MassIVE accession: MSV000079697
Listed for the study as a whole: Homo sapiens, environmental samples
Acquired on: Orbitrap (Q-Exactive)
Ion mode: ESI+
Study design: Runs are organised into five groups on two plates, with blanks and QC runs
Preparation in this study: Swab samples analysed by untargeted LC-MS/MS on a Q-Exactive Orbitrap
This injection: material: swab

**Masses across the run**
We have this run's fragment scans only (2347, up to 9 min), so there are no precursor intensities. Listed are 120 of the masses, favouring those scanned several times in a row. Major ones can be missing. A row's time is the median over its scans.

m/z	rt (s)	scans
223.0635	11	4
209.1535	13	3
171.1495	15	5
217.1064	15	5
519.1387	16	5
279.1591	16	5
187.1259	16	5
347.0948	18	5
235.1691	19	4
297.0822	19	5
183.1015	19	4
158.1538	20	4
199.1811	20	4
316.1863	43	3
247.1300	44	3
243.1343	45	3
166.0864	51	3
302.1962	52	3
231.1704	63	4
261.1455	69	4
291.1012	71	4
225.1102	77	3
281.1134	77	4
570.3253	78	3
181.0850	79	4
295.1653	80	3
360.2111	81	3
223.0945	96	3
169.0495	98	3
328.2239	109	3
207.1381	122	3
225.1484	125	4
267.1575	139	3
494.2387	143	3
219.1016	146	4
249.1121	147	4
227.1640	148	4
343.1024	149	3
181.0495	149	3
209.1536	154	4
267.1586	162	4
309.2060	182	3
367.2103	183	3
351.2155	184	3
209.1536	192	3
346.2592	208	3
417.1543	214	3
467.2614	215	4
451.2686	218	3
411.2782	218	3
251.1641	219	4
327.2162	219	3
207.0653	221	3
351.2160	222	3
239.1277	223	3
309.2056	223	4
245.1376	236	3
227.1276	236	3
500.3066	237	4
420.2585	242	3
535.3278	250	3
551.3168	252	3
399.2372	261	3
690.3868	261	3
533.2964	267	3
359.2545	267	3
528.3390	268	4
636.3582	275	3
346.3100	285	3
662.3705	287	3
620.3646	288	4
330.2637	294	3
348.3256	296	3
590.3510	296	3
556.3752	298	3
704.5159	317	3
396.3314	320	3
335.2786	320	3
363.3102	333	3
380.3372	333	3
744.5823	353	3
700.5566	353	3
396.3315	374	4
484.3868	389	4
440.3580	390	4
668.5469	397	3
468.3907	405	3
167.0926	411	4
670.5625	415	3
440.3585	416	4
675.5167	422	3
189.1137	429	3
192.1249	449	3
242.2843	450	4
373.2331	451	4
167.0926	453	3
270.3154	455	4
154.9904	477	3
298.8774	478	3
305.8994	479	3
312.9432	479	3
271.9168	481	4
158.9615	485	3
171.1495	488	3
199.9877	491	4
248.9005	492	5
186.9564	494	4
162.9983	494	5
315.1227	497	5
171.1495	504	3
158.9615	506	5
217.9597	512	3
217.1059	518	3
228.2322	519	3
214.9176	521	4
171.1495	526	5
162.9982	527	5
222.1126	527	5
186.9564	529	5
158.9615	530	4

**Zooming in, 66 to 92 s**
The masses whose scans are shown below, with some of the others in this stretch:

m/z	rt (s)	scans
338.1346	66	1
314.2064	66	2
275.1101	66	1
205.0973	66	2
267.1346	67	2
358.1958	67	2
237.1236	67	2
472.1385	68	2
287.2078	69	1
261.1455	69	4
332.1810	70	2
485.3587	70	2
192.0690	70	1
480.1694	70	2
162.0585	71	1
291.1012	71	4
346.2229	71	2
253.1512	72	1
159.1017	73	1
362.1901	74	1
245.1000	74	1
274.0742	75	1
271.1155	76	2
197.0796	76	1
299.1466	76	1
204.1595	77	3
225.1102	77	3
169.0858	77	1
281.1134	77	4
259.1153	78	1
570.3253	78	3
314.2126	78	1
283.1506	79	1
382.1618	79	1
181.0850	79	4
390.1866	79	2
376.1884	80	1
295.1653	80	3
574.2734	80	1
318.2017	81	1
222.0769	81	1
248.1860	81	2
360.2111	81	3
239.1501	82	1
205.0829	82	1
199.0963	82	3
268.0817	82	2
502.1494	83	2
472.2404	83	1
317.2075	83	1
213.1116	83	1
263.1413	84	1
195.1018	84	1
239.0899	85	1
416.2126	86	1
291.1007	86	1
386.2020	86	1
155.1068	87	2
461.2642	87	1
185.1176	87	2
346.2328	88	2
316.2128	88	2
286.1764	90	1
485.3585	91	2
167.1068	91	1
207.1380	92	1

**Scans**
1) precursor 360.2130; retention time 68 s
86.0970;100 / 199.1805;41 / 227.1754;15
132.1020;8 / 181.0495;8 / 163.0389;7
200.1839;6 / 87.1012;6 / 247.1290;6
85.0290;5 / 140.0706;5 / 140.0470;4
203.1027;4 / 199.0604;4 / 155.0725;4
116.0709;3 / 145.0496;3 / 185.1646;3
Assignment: Ion formula probably C16H30N3O6+. This spectrum alone may not be enough to confirm it.
Peaks: m/z 85.0290 C4H5O2+; m/z 86.0970 C5H12N+; m/z 132.1020 C6H14NO2+; m/z 140.0706 C7H10NO2+; m/z 163.0389 C9H7O3+; m/z 181.0495 C9H9O4+; m/z 199.0604 C9H11O5+; m/z 199.1805 C11H23N2O+; m/z 203.1027 C8H15N2O4+; m/z 227.1754 C12H23N2O2+; m/z 247.1290 C10H19N2O5+

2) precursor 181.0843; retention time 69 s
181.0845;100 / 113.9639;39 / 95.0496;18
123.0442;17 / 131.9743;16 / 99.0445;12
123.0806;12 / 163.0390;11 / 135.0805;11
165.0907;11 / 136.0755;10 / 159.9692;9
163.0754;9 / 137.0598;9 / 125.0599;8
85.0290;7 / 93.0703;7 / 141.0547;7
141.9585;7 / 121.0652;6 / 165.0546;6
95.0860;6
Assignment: Ion formula probably C8H14NaO3+. This spectrum alone may not be enough to confirm it.

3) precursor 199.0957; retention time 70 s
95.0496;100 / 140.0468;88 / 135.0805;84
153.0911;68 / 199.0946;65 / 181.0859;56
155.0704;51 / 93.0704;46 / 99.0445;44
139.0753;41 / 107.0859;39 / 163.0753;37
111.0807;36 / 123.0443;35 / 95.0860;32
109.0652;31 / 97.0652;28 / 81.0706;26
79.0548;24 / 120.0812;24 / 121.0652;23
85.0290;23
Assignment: Precursor loses H2O to 181.0859, CH2O2 to 153.0911, C2H4O2 to 139.0753, CH2O2 + H2O to 135.0805. By mass alone: 155.0704 C8H11O3+, 135.0805 C9H11O+, 123.0443 C7H7O2+, 121.0652 C8H9O+, 120.0812 C8H10N+, 111.0807 C7H11O+, 109.0652 C7H9O+, 107.0859 C8H11+, 99.0445 C5H7O2+, 97.0652 C6H9O+, 95.0860 C7H11+, 95.0496 C6H7O+, 93.0704 C7H9+, 85.0290 C4H5O2+, 81.0706 C6H9+, 79.0548 C6H7+. No formula scored well. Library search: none.

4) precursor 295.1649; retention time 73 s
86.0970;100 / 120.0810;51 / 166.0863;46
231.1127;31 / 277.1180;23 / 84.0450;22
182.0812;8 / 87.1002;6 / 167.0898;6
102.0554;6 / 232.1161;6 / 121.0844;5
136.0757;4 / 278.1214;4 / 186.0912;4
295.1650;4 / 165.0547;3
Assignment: Tentatively H-Leu-Tyr-OH, CC(C)CC(N)C(=O)NC(Cc1ccc(O)cc1)C(=O)O or a related isomer (C15H22N2O4, [M+H]+). Class: Carboxylic acids and derivatives.
Peaks: m/z 84.0450 C4H6NO+; m/z 86.0970 C5H12N+; m/z 102.0554 C4H8NO2+; m/z 120.0810 C8H10N+; m/z 136.0757 C8H10NO+; m/z 166.0863 C9H12NO2+; m/z 182.0812 C9H12NO3+; m/z 186.0912 C12H12NO+; m/z 231.1127 C13H15N2O2+; m/z 295.1650 C15H23N2O4+ (precursor)

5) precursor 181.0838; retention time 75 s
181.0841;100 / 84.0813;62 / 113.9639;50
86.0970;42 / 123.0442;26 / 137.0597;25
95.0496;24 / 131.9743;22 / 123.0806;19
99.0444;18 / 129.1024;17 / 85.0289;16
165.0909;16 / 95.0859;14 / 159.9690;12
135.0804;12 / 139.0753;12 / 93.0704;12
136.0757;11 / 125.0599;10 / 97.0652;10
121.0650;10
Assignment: By mass alone: 136.0757 C8H10NO+, 125.0599 C7H9O2+, 123.0442 C7H7O2+, 99.0444 C5H7O2+, 97.0652 C6H9O+, 95.0859 C7H11+, 85.0289 C4H5O2+. No formula scored well. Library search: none.

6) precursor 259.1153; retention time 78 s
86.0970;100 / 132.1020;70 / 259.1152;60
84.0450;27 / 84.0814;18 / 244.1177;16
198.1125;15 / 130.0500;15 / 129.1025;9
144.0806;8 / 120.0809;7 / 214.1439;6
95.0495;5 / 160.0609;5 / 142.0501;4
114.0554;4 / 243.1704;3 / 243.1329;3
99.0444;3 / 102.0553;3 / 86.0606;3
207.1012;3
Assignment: By mass alone: 129.1025 C6H13N2O+, 120.0809 C8H10N+, 95.0495 C6H7O+, 86.0970 C5H12N+, 84.0814 C5H10N+, 84.0450 C4H6NO+. No formula scored well. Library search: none.

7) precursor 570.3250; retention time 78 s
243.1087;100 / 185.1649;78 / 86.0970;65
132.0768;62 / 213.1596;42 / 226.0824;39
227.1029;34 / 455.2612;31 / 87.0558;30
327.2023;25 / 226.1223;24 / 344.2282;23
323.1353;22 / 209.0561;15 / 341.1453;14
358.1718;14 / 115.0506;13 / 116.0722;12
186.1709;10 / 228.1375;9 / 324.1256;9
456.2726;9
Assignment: By mass alone: 115.0506 C4H7N2O2+, 87.0558 C3H7N2O+, 86.0970 C5H12N+. No formula scored well. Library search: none.

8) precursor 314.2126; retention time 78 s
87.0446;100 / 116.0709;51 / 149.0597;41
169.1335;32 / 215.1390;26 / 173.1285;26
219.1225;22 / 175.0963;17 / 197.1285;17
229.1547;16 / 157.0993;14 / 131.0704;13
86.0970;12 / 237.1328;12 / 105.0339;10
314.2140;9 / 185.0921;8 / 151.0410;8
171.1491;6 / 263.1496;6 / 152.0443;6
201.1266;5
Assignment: By mass alone: 116.0709 C5H10NO2+, 87.0446 C4H7O2+, 86.0970 C5H12N+. Tentative formulas, best first: C20H28NO2+, score 0.21. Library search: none.

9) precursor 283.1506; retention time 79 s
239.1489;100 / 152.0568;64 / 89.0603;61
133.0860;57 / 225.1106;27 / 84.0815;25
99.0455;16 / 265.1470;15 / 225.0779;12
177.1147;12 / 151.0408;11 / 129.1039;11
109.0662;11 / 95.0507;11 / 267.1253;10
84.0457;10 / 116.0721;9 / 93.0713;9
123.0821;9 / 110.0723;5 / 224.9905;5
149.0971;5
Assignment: By mass alone: 133.0860 C6H13O3+, 89.0603 C4H9O2+, 84.0815 C5H10N+. No formula scored well. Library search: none.

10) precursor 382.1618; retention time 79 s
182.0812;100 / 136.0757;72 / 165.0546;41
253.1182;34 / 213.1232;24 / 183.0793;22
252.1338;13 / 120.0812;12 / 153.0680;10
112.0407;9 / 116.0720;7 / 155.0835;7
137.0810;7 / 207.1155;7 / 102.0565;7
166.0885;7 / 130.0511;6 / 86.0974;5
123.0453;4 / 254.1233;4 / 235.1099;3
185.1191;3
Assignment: Ion formula probably C20H25NNaO5+. This ion alone may not settle the call.
Peaks: m/z 86.0974 C5H12N+; m/z 120.0812 C8H10N+; m/z 136.0757 C8H10NO+; m/z 165.0546 C9H9O3+; m/z 182.0812 C9H12NO3+

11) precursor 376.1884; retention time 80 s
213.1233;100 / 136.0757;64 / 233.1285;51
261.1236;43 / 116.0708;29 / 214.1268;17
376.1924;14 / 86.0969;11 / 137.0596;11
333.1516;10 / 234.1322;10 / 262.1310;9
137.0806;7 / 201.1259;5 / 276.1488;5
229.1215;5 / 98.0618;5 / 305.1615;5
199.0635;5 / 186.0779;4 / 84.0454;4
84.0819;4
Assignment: Tentatively Tyr-Pro-Pro, NC(Cc1ccc(O)cc1)C(=O)N1CCCC1C(=O)N1CCCC1C(=O)O or a related isomer (C19H25N3O5, [M+H]+).
Peaks: m/z 86.0969 C5H12N+; m/z 116.0708 C5H10NO2+; m/z 136.0757 C8H10NO+; m/z 137.0596 C8H9O2+; m/z 213.1233 C10H17N2O3+; m/z 233.1285 C13H17N2O2+; m/z 261.1236 C14H17N2O3+; m/z 276.1488 C18H18N3+

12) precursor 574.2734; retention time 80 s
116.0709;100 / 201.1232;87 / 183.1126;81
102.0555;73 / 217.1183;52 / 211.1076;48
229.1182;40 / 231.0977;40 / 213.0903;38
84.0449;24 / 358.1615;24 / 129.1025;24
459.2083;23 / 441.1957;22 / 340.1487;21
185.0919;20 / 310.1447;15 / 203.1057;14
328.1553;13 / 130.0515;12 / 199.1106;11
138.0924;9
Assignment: By mass alone: 129.1025 C6H13N2O+, 116.0709 C5H10NO2+, 102.0555 C4H8NO2+, 84.0449 C4H6NO+. Tentative formulas, best first: C27H41N3NaO9+, score 0.14; C33H40N3O4S+, score 0.11. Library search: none.

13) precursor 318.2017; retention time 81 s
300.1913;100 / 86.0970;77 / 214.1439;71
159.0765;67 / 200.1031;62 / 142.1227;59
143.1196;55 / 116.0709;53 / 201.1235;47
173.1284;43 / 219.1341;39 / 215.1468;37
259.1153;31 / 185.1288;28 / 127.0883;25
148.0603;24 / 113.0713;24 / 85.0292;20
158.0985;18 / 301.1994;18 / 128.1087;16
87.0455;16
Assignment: Ion formula probably C14H28N3O5+.
Possible structures for C14H27N3O5 [M+H]+ (probability): 14% Ser-Ile-Val, CCC(C)C(NC(=O)C(N)CO)C(=O)NC(C(=O)O)C(C)C; 11% Ser-Leu-Val, CC(C)CC(NC(=O)C(N)CO)C(=O)NC(C(=O)O)C(C)C; 3% Leu-Ser-Val, CC(C)CC(N)C(=O)NC(CO)C(=O)NC(C(=O)O)C(C)C; 72% none of these
Peaks: m/z 85.0292 C4H5O2+; m/z 86.0970 C5H12N+; m/z 113.0713 C5H9N2O+; m/z 116.0709 C5H10NO2+; m/z 142.1227 C8H16NO+; m/z 148.0603 C5H10NO4+; m/z 159.0765 C6H11N2O3+; m/z 173.1284 C8H17N2O2+; m/z 185.1288 C9H17N2O2+; m/z 200.1031 C8H14N3O3+; m/z 201.1235 C9H17N2O3+; m/z 214.1439 C11H20NO3+; m/z 219.1341 C9H19N2O4+; m/z 300.1913 C14H26N3O4+

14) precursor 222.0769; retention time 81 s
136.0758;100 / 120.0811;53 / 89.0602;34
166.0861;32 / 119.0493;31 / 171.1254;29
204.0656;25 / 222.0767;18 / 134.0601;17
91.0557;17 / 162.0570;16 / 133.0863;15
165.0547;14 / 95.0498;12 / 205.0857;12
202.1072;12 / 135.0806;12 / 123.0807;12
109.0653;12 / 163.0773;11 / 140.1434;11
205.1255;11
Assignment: Precursor loses H2O to 204.0656, C2H4O2 to 162.0570, C3H2O3 to 136.0758. Tentative formulas, best first: C11H12NO4+, score 0.67. If right, neutral C11H11NO4, [M+H]+. Assuming C11H12NO4+: assigned ions: 204.0656 C11H10NO3+, 166.0861 C9H12NO2+, 165.0547 C9H9O3+, 136.0758 C8H10NO+, 135.0806 C9H11O+, 134.0601 C8H8NO+, 123.0807 C8H11O+, 120.0811 C8H10N+, 119.0493 C8H7O+, 109.0653 C7H9O+, 95.0498 C6H7O+. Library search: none.

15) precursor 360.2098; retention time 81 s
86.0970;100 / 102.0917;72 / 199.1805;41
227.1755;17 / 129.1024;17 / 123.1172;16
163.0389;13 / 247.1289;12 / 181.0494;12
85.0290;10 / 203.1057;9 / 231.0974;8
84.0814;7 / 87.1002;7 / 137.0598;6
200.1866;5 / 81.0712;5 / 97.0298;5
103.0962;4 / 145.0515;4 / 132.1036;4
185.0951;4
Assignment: By mass alone: 129.1024 C6H13N2O+, 123.1172 C9H15+, 102.0917 C5H12NO+, 86.0970 C5H12N+, 85.0290 C4H5O2+, 84.0814 C5H10N+. Tentative formulas, best first: C20H30N3OS+, score 0.15. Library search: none.

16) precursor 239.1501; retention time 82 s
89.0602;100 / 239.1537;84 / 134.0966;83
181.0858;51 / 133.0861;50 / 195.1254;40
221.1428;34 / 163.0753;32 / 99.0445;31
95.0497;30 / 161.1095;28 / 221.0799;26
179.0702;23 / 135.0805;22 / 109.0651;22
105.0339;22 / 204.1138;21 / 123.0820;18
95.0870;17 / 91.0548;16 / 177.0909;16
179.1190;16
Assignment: Precursor loses H2O + NH3 to 204.1138. By mass alone: 134.0966 C9H12N+, 133.0861 C6H13O3+, 89.0602 C4H9O2+. No formula scored well. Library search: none.

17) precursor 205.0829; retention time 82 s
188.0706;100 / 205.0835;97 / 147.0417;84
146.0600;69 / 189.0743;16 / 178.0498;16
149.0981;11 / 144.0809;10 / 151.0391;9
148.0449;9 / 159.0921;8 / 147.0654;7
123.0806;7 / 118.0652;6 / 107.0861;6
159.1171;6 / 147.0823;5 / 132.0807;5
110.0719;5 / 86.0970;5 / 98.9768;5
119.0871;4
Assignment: Ion formula probably C10H14NaO3+. Some main peaks are unassigned, so the spectrum may be mixed.

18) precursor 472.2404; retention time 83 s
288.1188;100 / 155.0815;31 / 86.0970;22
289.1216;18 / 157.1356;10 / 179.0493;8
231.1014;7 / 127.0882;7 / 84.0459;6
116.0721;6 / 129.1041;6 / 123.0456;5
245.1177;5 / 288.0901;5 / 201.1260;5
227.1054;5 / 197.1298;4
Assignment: C20H34N5O8+; most likely C20H33N5O8 as [M+H]+. No structure assigned. This scan alone may not settle the call.
Peaks: m/z 86.0970 C5H12N+; m/z 155.0815 C7H11N2O2+; m/z 179.0493 C13H7O+; m/z 231.1014 C14H15O3+; m/z 245.1177 C15H17O3+; m/z 288.1188 C11H18N3O6+

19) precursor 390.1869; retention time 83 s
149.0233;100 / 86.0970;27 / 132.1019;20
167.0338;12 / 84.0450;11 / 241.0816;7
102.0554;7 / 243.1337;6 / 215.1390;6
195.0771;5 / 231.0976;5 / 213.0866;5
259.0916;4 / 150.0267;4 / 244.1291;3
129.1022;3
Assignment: Tentatively Glu-Glu-Ile, CCC(C)C(NC(=O)C(CCC(=O)O)NC(=O)C(N)CCC(=O)O)C(=O)O or a related isomer (C16H27N3O8, [M+H]+).
Peaks: m/z 84.0450 C4H6NO+; m/z 86.0970 C5H12N+; m/z 102.0554 C4H8NO2+; m/z 132.1019 C6H14NO2+; m/z 149.0233 C8H5O3+; m/z 167.0338 C8H7O4+; m/z 195.0771 C9H11N2O3+; m/z 213.0866 C9H13N2O4+; m/z 215.1390 C10H19N2O3+; m/z 231.0976 C9H15N2O5+; m/z 241.0816 C10H13N2O5+; m/z 243.1337 C11H19N2O4+

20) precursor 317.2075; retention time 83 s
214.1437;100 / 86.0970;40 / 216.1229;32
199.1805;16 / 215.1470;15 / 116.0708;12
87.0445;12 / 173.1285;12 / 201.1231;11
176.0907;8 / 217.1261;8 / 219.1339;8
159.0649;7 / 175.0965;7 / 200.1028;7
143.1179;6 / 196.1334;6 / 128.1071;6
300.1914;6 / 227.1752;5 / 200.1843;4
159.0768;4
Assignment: Ion formula probably C15H29N2O5+. This scan alone may not settle the call.
Peaks: m/z 86.0970 C5H12N+; m/z 87.0445 C4H7O2+; m/z 116.0708 C5H10NO2+; m/z 128.1071 C7H14NO+; m/z 143.1179 C7H15N2O+; m/z 159.0649 C7H11O4+; m/z 159.0768 C6H11N2O3+; m/z 173.1285 C8H17N2O2+; m/z 175.0965 C8H15O4+; m/z 196.1334 C11H18NO2+; m/z 199.1805 C11H23N2O+; m/z 201.1231 C9H17N2O3+; m/z 214.1437 C11H20NO3+; m/z 216.1229 C10H18NO4+; m/z 219.1339 C9H19N2O4+; m/z 227.1752 C12H23N2O2+

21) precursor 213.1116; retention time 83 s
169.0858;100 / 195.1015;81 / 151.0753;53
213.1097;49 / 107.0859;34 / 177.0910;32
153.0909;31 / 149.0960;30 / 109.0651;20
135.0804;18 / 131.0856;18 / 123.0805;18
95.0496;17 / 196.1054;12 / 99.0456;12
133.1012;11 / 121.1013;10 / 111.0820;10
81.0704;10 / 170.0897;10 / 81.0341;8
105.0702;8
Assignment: Ion formula C11H17O4+; adduct and structure open. This scan alone may not settle the call.
Peaks: m/z 81.0341 C5H5O+; m/z 81.0704 C6H9+; m/z 95.0496 C6H7O+; m/z 105.0702 C8H9+; m/z 107.0859 C8H11+; m/z 109.0651 C7H9O+; m/z 121.1013 C9H13+; m/z 123.0805 C8H11O+; m/z 131.0856 C10H11+; m/z 133.1012 C10H13+; m/z 135.0804 C9H11O+; m/z 149.0960 C10H13O+; m/z 151.0753 C9H11O2+; m/z 153.0909 C9H13O2+; m/z 169.0858 C9H13O3+; m/z 177.0910 C11H13O2+; m/z 195.1015 C11H15O3+

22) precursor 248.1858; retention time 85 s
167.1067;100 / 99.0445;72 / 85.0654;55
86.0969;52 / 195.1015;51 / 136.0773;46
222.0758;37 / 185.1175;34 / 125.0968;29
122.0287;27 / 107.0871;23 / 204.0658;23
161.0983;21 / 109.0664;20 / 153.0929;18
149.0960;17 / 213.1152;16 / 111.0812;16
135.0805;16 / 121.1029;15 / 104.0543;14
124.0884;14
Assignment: Ion formula probably C12H26NO4+.
Peaks: m/z 85.0654 C5H9O+; m/z 99.0445 C5H7O2+; m/z 111.0812 C7H11O+; m/z 125.0968 C8H13O+; m/z 135.0805 C9H11O+; m/z 149.0960 C10H13O+; m/z 167.1067 C10H15O2+; m/z 185.1175 C10H17O3+

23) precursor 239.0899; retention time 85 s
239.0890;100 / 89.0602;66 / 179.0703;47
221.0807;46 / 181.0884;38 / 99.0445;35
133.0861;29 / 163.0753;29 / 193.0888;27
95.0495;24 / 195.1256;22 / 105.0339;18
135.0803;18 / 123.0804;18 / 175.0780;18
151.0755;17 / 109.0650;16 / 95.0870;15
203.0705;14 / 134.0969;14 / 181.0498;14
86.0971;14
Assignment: Precursor loses H2O to 221.0807. By mass alone: 134.0969 C9H12N+, 133.0861 C6H13O3+, 123.0804 C8H11O+, 109.0650 C7H9O+, 99.0445 C5H7O2+, 95.0495 C6H7O+, 89.0602 C4H9O2+, 86.0971 C5H12N+. Tentative formulas, best first: C6H16N4O4P+, score 0.48. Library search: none.

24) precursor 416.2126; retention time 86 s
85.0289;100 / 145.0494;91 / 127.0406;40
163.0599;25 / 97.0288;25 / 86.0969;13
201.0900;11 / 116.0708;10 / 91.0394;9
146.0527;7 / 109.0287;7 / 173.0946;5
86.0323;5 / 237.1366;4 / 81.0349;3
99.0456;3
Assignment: Tentatively CCCCOC1OC(CO)C(OC2OC(CO)C(O)C(O)C2O)C(O)C1O or a related isomer (C16H30O11, [M+NH4]+).
Possible structures for C16H30O11 [M+NH4]+ (probability): 34% CCCCOC1OC(CO)C(OC2OC(CO)C(O)C(O)C2O)C(O)C1O; 66% none of these
Peaks: m/z 85.0289 C4H5O2+; m/z 91.0394 C3H7O3+; m/z 97.0288 C5H5O2+; m/z 109.0287 C6H5O2+; m/z 145.0494 C6H9O4+; m/z 163.0599 C6H11O5+

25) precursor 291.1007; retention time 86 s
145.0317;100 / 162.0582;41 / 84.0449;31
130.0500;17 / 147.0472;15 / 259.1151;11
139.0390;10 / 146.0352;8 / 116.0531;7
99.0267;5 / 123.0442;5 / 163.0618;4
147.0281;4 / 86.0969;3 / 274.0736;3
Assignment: Tentatively CC=CSCC(NC(=O)CCC(N)C(=O)O)C(=O)O (C11H18N2O5S, [M+H]+). Class: Carboxylic acids and derivatives.
Possible structures for C11H18N2O5S [M+H]+ (probability): 62% CC=CSCC(NC(=O)CCC(N)C(=O)O)C(=O)O; 38% none of these
Peaks: m/z 84.0449 C4H6NO+; m/z 99.0267 C5H7S+; m/z 116.0531 C5H10NS+; m/z 123.0442 C7H7O2+; m/z 130.0500 C5H8NO3+; m/z 139.0390 C7H7O3+; m/z 145.0317 C6H9O2S+; m/z 147.0472 C6H11O2S+; m/z 162.0582 C6H12NO2S+

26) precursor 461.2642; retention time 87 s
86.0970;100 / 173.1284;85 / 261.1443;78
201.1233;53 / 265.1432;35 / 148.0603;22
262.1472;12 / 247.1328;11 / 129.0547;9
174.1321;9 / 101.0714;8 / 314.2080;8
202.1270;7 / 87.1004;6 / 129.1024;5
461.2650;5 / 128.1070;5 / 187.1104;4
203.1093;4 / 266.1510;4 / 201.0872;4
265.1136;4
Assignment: By mass alone: 129.1024 C6H13N2O+, 129.0547 C6H9O3+, 101.0714 C4H9N2O+, 86.0970 C5H12N+. Tentative formulas, best first: C25H37N2O6+, score 0.36. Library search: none.

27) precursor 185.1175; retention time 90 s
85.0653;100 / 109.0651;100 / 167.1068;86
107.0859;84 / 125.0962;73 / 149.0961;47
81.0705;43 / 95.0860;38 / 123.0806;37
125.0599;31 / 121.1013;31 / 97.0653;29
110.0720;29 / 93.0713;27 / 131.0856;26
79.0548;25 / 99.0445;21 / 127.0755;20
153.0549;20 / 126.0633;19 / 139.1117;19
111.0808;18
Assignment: Precursor loses H2O to 167.1068, 2 H2O to 149.0961, C2H4O2 to 125.0962, CH2O2 + H2O to 121.1013. By mass alone: 139.1117 C9H15O+, 127.0755 C7H11O2+, 125.0962 C8H13O+, 125.0599 C7H9O2+, 123.0806 C8H11O+, 121.1013 C9H13+, 111.0808 C7H11O+, 109.0651 C7H9O+, 107.0859 C8H11+, 99.0445 C5H7O2+, 97.0653 C6H9O+, 95.0860 C7H11+, 85.0653 C5H9O+, 81.0705 C6H9+, 79.0548 C6H7+. No formula scored well. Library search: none.

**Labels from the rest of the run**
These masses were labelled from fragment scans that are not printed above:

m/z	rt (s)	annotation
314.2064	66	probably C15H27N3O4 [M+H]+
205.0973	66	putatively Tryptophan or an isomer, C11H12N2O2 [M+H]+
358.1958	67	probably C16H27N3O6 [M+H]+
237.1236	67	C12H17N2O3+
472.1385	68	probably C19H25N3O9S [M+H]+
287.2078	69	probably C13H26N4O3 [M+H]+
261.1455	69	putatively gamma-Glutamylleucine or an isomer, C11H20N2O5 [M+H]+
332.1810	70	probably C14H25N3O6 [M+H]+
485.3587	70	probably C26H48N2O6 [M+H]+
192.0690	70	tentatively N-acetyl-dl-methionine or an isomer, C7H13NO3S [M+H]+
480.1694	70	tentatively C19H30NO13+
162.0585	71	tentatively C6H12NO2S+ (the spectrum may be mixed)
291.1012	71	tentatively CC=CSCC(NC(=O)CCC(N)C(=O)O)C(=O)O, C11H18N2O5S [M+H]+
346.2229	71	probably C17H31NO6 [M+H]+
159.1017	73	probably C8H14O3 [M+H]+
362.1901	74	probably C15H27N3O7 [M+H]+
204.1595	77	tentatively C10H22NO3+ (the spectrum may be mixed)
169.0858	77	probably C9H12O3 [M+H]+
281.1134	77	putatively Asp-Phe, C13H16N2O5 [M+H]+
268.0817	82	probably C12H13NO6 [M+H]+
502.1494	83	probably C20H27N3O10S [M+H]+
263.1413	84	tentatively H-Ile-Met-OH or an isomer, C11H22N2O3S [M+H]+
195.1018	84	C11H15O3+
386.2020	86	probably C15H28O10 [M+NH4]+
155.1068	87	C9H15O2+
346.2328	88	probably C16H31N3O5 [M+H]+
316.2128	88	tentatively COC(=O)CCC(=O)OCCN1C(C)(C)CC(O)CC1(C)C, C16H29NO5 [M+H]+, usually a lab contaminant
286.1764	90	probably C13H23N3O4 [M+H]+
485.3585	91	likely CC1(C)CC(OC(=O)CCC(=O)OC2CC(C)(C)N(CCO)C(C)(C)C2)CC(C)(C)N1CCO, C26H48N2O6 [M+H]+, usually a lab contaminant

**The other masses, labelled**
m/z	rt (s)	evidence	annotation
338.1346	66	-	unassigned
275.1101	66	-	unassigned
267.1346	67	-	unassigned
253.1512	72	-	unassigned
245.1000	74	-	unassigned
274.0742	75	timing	probably [M+H-NH3]+ of the molecule that gives 291.1012 (tentatively CC=CSCC(NC(=O)CCC(N)C(=O)O)C(=O)O)
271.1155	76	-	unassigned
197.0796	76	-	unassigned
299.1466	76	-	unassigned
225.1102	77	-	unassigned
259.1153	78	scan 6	unassigned
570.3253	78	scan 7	unassigned
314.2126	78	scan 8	unassigned
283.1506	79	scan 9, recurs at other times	unassigned (perhaps background, or a peak's tail)
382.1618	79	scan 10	tentatively C20H25NNaO5+
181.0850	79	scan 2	tentatively C8H14NaO3+
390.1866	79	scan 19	tentatively Glu-Glu-Ile or an isomer, C16H27N3O8 [M+H]+
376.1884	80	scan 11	tentatively Tyr-Pro-Pro or an isomer, C19H25N3O5 [M+H]+
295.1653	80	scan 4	tentatively H-Leu-Tyr-OH or an isomer, C15H22N2O4 [M+H]+
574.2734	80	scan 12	unassigned
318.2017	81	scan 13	tentatively C14H28N3O5+
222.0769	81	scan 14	unassigned
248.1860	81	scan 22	tentatively C12H26NO4+
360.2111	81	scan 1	tentatively C16H30N3O6+
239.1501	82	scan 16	unassigned
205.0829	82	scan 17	tentatively C10H14NaO3+ (the spectrum may be mixed)
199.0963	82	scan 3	unassigned
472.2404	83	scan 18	probably C20H33N5O8 [M+H]+
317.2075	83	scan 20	tentatively C15H29N2O5+
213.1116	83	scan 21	probably C11H17O4+
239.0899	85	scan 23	unassigned
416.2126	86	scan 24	tentatively CCCCOC1OC(CO)C(OC2OC(CO)C(O)C(O)C2O)C(O)C1O or an isomer, C16H30O11 [M+NH4]+
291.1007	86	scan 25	tentatively CC=CSCC(NC(=O)CCC(N)C(=O)O)C(=O)O, C11H18N2O5S [M+H]+
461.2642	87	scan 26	unassigned
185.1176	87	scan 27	unassigned
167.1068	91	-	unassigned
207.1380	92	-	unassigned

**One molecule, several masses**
- At 71 s, 2 masses probably come from one molecule, tentatively CC=CSCC(NC(=O)CCC(N)C(=O)O)C(=O)O (C11H18N2O5S): 291.1012 [M+H]+ and 274.0742 [M+H-NH3]+.